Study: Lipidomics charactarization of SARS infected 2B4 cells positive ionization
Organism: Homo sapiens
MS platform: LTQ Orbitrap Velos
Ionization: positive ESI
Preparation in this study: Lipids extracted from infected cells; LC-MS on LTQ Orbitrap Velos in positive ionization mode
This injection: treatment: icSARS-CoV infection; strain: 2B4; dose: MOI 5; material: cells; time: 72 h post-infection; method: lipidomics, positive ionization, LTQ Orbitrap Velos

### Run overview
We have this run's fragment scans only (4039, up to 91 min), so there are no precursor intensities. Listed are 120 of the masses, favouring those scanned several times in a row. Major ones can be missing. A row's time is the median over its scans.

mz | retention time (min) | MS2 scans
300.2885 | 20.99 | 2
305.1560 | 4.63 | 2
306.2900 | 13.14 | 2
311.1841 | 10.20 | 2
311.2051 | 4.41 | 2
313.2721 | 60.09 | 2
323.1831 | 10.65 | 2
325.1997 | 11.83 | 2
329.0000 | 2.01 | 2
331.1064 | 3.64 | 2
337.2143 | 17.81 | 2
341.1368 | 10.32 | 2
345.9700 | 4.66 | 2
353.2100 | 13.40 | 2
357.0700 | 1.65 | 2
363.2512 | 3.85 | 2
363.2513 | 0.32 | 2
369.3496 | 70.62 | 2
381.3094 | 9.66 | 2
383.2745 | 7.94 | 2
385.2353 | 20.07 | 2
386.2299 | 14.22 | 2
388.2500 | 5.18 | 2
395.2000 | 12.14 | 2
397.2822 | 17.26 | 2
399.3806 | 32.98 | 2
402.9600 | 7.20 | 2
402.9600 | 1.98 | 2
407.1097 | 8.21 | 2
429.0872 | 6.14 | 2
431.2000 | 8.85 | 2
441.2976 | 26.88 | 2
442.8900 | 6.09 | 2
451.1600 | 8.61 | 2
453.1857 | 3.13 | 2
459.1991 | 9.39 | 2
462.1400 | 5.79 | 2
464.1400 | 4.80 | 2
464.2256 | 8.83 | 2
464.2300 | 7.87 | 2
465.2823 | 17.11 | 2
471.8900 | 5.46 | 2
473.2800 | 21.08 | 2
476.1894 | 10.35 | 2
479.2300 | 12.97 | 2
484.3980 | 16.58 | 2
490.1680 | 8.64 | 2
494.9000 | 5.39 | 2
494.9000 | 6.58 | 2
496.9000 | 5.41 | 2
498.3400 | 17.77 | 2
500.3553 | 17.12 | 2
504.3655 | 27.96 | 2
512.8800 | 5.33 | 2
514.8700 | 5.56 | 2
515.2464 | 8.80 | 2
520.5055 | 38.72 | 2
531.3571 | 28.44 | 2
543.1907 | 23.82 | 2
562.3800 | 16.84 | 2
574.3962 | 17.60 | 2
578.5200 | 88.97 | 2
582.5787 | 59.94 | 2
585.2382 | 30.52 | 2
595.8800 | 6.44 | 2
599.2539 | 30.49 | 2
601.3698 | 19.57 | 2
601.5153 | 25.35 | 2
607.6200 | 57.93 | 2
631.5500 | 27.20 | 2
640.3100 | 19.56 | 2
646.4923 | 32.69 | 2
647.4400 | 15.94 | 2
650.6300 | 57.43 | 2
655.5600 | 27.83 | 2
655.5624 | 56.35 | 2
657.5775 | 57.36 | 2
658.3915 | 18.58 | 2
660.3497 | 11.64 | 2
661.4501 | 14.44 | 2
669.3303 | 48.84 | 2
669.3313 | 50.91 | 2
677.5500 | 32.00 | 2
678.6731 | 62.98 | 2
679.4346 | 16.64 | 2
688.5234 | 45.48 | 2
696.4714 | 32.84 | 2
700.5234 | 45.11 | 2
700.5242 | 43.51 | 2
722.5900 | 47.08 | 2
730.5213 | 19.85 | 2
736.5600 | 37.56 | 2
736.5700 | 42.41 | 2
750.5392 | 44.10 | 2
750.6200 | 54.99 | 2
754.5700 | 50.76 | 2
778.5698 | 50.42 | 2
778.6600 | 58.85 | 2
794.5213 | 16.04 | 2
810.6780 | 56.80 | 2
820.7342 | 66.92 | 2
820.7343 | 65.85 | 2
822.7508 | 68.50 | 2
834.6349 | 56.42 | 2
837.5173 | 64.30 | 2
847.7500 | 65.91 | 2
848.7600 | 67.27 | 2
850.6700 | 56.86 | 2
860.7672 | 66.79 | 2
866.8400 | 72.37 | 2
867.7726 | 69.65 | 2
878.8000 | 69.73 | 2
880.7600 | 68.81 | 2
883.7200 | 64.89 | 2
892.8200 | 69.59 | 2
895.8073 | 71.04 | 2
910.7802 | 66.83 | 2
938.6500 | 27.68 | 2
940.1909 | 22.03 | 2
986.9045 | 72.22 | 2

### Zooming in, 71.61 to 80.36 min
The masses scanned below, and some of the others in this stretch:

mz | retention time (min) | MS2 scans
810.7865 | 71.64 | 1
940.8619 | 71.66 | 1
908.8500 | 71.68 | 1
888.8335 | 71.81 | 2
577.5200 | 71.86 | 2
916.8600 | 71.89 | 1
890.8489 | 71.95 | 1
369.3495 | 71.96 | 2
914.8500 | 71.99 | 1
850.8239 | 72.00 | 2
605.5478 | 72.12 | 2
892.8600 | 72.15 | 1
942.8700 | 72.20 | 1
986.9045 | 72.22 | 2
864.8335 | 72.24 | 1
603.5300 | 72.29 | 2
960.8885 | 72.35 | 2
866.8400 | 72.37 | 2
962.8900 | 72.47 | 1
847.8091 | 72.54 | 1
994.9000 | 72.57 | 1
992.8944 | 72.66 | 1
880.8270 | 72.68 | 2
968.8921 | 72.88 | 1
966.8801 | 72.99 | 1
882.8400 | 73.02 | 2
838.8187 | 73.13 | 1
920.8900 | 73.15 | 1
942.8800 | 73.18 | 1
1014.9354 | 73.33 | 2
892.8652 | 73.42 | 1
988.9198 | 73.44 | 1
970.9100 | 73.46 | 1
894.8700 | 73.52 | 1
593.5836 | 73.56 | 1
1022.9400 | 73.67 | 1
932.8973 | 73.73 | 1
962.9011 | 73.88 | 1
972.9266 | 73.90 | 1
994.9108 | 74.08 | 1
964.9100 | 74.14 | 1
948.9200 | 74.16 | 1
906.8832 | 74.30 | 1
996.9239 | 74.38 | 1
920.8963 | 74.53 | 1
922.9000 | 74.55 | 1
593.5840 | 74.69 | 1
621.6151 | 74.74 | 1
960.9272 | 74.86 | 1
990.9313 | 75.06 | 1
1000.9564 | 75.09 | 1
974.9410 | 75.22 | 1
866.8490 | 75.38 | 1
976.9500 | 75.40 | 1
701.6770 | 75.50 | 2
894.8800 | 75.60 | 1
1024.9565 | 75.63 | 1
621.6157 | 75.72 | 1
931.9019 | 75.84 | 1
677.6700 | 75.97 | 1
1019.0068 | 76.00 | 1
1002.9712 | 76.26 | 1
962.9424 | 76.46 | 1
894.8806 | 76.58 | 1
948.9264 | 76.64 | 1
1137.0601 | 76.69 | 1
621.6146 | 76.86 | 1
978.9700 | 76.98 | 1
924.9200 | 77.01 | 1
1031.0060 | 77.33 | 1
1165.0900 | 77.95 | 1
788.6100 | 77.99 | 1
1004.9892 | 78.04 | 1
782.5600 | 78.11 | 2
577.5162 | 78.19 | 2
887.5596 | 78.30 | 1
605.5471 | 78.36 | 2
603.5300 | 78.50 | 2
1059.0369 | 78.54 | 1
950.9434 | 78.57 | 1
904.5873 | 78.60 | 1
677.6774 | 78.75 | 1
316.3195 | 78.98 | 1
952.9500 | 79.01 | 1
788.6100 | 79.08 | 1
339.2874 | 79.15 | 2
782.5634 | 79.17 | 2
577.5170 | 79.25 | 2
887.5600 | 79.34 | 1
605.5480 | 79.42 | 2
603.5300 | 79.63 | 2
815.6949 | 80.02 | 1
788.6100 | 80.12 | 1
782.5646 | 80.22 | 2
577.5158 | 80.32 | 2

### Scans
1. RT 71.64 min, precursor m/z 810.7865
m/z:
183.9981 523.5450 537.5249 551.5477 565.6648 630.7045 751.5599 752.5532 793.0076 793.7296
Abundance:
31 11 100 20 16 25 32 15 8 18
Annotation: Tentative composition C51H104NO5+.

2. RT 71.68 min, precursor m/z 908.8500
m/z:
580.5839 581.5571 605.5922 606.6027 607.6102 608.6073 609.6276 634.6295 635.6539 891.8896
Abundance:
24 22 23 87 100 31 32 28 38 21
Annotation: Tentative composition C57H112NO6+. The selected precursor is its M+2 isotope peak.

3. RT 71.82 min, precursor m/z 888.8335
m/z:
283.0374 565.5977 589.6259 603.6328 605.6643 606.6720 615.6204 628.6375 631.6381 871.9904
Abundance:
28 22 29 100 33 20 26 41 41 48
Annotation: Tentative composition C57H110NO5+.

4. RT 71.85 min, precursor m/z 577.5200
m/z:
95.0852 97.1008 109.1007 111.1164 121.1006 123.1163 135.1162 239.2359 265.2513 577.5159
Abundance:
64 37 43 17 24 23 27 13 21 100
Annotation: Fragments with one fitting formula: 135.1162 C10H15+, 123.1163 C9H15+, 121.1006 C9H13+, 111.1164 C8H15+, 109.1007 C8H13+, 97.1008 C7H13+, 95.0852 C7H11+. No formula scored well. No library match.

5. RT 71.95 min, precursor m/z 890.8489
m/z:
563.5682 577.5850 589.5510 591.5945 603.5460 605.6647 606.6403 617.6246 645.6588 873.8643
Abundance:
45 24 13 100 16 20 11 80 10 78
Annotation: Tentative composition C57H112NO5+.

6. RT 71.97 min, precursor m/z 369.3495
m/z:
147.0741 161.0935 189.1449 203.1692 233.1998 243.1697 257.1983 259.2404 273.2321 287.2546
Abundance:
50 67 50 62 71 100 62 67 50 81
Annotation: Ion formula C27H45+; adduct and structure open. This scan alone may not settle the call. Much of the strong signal is not assigned to this ion.

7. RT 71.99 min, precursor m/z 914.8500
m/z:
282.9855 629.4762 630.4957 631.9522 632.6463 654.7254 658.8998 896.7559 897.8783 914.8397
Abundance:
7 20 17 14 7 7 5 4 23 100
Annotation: Tentative composition C59H112NO5+. This ion alone may not settle the call.

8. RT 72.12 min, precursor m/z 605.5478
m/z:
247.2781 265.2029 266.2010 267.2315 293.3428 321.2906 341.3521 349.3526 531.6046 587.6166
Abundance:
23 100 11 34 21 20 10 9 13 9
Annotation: Tentative composition C39H73O4+.

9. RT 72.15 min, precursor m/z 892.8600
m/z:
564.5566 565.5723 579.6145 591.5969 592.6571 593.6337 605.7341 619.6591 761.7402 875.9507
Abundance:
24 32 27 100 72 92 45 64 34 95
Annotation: Tentative composition C57H114NO5+. This scan alone may not settle the call.

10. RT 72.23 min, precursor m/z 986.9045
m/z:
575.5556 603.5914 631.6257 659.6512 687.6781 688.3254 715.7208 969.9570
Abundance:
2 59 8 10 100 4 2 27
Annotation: Tentative composition C63H120NO6+. This scan alone may not settle the call.

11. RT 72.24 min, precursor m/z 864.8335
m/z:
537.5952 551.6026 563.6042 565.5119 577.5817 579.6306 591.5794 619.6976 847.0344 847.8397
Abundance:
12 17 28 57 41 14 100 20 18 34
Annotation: Tentative composition C55H110NO5+.

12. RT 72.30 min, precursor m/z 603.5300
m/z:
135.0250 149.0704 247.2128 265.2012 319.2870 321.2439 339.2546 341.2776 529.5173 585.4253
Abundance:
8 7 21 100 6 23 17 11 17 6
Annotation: Ion formula C39H71O4+; adduct and structure open. This scan alone may not settle the call.

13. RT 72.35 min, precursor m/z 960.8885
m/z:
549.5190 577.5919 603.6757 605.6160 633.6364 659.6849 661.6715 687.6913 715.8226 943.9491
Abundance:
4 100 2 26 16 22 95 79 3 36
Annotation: Tentative composition C61H118NO6+.
Peaks:
577.5919 C39H77O2+

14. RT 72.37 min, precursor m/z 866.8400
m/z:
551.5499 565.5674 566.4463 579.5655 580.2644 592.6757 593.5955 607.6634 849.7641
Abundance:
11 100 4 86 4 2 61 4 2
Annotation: Tentative composition C55H110NO5+. The selected precursor is its M+2 isotope peak.

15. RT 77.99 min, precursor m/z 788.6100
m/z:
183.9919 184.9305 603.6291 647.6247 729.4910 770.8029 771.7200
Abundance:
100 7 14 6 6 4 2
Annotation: Tentative composition C44H87NO8P+. This scan alone may not settle the call.
Peaks:
183.9919 C7H5O4P+•

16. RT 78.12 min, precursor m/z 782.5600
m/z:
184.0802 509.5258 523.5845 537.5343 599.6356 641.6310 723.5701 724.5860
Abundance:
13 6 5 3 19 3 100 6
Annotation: Ion formula C42H82NNaO8P+; adduct and structure open. This scan alone may not settle the call.

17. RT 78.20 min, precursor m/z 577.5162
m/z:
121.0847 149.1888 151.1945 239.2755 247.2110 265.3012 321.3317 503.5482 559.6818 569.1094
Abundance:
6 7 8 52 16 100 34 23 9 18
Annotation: Ion formula C37H69O4+; adduct and structure open. This scan alone may not settle the call.

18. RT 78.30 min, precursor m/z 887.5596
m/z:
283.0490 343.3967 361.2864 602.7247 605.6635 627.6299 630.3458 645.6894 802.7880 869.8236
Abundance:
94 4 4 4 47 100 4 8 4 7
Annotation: Tentative composition C47H84O13P+. This scan alone may not settle the call. Much of the strong signal is not assigned to this ion.

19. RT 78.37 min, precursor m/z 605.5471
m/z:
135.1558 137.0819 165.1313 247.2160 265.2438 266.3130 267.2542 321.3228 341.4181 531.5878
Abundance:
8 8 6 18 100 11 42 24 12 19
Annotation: Ion formula C39H73O4+; adduct and structure open. This scan alone may not settle the call. Much of the strong signal is not assigned to this ion.

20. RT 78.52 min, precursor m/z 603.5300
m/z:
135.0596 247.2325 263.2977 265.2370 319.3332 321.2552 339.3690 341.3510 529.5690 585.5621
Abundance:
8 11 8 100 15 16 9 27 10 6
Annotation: Tentative composition C39H71O4+. This scan alone may not settle the call. Much of the strong signal is not assigned to this ion.

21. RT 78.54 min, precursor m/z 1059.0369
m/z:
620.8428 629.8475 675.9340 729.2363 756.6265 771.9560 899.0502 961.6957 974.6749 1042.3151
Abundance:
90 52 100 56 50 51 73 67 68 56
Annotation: Tentative composition C69H136NO5+.

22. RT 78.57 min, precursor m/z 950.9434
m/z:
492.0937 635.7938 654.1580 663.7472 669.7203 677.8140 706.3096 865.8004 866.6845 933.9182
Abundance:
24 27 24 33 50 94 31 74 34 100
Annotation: Tentative composition C61H124NO5+.

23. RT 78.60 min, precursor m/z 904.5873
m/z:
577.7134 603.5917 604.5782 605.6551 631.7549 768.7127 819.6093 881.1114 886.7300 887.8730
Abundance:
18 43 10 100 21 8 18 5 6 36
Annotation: Tentative composition C47H87NO13P+.

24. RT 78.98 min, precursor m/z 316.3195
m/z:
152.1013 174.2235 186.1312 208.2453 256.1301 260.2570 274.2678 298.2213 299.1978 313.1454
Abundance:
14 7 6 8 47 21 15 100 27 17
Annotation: Tentative composition C19H42NO2+.

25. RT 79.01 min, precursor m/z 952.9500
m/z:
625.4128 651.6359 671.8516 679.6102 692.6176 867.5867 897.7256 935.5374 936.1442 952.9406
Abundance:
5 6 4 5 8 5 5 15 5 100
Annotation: Tentative composition C61H124NO5+. The selected precursor is its M+2 isotope peak.

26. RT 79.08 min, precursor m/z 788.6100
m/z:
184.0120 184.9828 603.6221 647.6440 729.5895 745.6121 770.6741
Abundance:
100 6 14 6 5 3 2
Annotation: Tentative composition C44H87NO8P+.
Peaks:
184.9828 C3H6O7P+

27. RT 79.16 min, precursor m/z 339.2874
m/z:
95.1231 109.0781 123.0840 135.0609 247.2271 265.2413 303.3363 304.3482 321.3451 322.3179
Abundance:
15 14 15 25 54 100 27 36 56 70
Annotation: Ion formula C21H39O3+; adduct and structure open. This scan alone may not settle the call. Much of the strong signal is not assigned to this ion.

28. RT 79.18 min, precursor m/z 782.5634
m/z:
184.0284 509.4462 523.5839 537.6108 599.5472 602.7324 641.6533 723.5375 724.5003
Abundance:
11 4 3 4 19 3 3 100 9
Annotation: Ion formula C42H82NNaO8P+; adduct and structure open. This scan alone may not settle the call.

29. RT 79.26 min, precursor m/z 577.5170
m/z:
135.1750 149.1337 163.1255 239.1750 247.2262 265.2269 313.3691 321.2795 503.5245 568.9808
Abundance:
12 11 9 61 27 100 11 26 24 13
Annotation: Ion formula C37H69O4+; adduct and structure open. This scan alone may not settle the call.

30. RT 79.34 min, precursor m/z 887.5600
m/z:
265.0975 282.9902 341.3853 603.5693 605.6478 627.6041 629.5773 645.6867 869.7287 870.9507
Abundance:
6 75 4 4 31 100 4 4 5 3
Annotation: Likely formula C45H85O13P ([M+Na]+, ion C45H85NaO13P+). Likely class: Glycerophospholipids. This scan alone may not settle the call.

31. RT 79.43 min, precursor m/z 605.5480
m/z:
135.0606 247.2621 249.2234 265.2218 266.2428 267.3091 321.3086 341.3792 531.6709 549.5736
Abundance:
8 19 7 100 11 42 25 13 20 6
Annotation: Ion formula C39H73O4+; adduct and structure open. This scan alone may not settle the call.

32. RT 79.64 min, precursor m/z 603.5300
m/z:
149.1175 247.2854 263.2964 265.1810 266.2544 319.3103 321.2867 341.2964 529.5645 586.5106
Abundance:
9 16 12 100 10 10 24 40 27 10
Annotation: Ion formula C39H71O4+; adduct and structure open. This scan alone may not settle the call.

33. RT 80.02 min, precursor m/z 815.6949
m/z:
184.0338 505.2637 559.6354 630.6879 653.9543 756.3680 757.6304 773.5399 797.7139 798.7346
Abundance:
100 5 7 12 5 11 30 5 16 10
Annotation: Tentative composition C47H96N2O6P+. Much of the strong signal is not assigned to this ion.

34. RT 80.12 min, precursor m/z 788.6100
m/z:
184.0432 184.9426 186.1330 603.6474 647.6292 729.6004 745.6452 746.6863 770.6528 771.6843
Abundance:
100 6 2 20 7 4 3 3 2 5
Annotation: Tentative composition C44H87NO8P+. This scan alone may not settle the call.
Peaks:
647.6292 C43H83O3+ loss of CH4NO5P

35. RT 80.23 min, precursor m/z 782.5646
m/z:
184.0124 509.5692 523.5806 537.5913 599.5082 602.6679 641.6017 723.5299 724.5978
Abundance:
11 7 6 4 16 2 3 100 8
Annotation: Tentative composition C44H81NO8P+.
Peaks:
523.5806 C36H75O+
723.5299 C42H76O7P+ loss of C2H5NO

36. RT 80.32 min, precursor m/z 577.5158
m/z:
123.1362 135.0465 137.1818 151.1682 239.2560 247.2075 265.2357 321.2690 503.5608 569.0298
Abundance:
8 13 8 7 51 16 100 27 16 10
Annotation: Tentative composition C37H69O4+. This scan alone may not settle the call.

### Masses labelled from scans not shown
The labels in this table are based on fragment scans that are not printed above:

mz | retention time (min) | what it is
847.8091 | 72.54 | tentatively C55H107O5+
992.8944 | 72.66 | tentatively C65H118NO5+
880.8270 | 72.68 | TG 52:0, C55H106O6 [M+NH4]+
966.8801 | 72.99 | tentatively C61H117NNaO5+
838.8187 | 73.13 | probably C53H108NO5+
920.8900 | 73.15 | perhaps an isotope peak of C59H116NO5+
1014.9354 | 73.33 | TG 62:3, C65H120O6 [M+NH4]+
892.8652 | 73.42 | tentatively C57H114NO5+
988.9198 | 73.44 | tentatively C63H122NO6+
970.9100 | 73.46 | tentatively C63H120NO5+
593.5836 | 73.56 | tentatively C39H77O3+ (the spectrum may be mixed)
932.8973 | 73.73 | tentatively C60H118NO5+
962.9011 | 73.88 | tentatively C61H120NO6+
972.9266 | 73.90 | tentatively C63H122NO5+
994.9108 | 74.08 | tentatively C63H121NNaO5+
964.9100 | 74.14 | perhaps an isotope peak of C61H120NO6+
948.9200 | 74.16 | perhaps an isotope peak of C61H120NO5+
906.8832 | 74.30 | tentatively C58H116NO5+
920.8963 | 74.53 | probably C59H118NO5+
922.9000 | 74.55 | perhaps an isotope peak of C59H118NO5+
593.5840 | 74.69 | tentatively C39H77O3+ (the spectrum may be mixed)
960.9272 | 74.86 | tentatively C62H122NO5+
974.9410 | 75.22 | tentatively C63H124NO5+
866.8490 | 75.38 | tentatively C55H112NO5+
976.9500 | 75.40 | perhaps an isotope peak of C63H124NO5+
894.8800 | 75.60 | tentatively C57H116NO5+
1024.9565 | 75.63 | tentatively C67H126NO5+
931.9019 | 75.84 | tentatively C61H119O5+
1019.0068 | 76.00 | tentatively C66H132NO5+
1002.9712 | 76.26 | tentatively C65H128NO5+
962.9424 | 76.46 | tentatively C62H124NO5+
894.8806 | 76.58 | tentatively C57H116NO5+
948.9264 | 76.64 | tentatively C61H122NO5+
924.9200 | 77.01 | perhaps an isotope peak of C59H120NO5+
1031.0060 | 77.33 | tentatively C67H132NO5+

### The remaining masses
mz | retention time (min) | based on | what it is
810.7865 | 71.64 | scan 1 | tentatively C51H104NO5+
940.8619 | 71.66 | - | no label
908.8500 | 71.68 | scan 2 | perhaps an isotope peak of C57H112NO6+
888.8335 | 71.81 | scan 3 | tentatively C57H110NO5+
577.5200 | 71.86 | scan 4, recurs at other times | no label (perhaps background, or a peak's tail)
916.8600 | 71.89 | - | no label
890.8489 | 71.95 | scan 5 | tentatively C57H112NO5+
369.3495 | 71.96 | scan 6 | probably C27H45+ (the spectrum may be mixed)
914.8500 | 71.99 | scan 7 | tentatively C59H112NO5+
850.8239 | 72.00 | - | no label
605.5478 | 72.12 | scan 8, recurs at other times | tentatively C39H73O4+ (perhaps background, or a peak's tail)
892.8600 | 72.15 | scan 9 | tentatively C57H114NO5+
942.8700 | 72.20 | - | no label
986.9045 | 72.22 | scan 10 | tentatively C63H120NO6+
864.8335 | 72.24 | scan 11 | tentatively C55H110NO5+
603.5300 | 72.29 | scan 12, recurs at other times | probably C39H71O4+ (perhaps background, or a peak's tail)
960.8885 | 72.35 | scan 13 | tentatively C61H118NO6+
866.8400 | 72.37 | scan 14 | perhaps an isotope peak of C55H110NO5+
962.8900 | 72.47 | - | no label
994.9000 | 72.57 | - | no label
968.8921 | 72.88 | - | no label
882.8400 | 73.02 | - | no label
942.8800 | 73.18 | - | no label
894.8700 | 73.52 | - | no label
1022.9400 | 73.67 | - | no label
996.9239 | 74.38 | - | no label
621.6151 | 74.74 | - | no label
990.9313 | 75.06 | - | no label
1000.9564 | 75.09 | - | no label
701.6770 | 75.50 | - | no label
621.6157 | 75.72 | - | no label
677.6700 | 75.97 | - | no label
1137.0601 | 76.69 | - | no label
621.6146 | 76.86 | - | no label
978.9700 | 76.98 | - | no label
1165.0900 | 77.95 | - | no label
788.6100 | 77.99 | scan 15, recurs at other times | tentatively C44H87NO8P+ (perhaps background, or a peak's tail)
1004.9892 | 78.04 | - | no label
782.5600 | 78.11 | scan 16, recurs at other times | probably C42H82NNaO8P+ (perhaps background, or a peak's tail)
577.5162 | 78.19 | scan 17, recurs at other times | probably C37H69O4+ (perhaps background, or a peak's tail)
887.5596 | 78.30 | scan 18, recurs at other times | tentatively C47H84O13P+ (the spectrum may be mixed) (perhaps background, or a peak's tail)
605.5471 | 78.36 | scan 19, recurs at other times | probably C39H73O4+ (the spectrum may be mixed) (perhaps background, or a peak's tail)
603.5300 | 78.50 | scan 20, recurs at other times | tentatively C39H71O4+ (the spectrum may be mixed) (perhaps background, or a peak's tail)
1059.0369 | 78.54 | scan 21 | tentatively C69H136NO5+
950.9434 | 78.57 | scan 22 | tentatively C61H124NO5+
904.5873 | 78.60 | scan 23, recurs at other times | tentatively C47H87NO13P+ (perhaps background, or a peak's tail)
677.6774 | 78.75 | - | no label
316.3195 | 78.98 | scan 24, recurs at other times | tentatively C19H42NO2+ (perhaps background, or a peak's tail)
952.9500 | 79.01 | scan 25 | perhaps an isotope peak of C61H124NO5+
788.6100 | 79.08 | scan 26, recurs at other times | tentatively C44H87NO8P+ (perhaps background, or a peak's tail)
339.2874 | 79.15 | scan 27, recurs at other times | probably C21H39O3+ (the spectrum may be mixed) (perhaps background, or a peak's tail)
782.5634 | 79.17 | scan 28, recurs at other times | probably C42H82NNaO8P+ (perhaps background, or a peak's tail)
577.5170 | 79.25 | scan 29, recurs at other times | probably C37H69O4+ (perhaps background, or a peak's tail)
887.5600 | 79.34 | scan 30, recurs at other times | probably C45H85O13P [M+Na]+ (perhaps background, or a peak's tail)
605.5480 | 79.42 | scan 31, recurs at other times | probably C39H73O4+ (perhaps background, or a peak's tail)
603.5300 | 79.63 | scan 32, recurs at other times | probably C39H71O4+ (perhaps background, or a peak's tail)
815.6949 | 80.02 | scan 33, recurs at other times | tentatively C47H96N2O6P+ (the spectrum may be mixed) (perhaps background, or a peak's tail)
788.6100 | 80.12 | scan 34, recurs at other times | tentatively C44H87NO8P+ (perhaps background, or a peak's tail)
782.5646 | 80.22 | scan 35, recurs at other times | tentatively C44H81NO8P+ (perhaps background, or a peak's tail)
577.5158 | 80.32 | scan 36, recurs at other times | tentatively C37H69O4+ (perhaps background, or a peak's tail)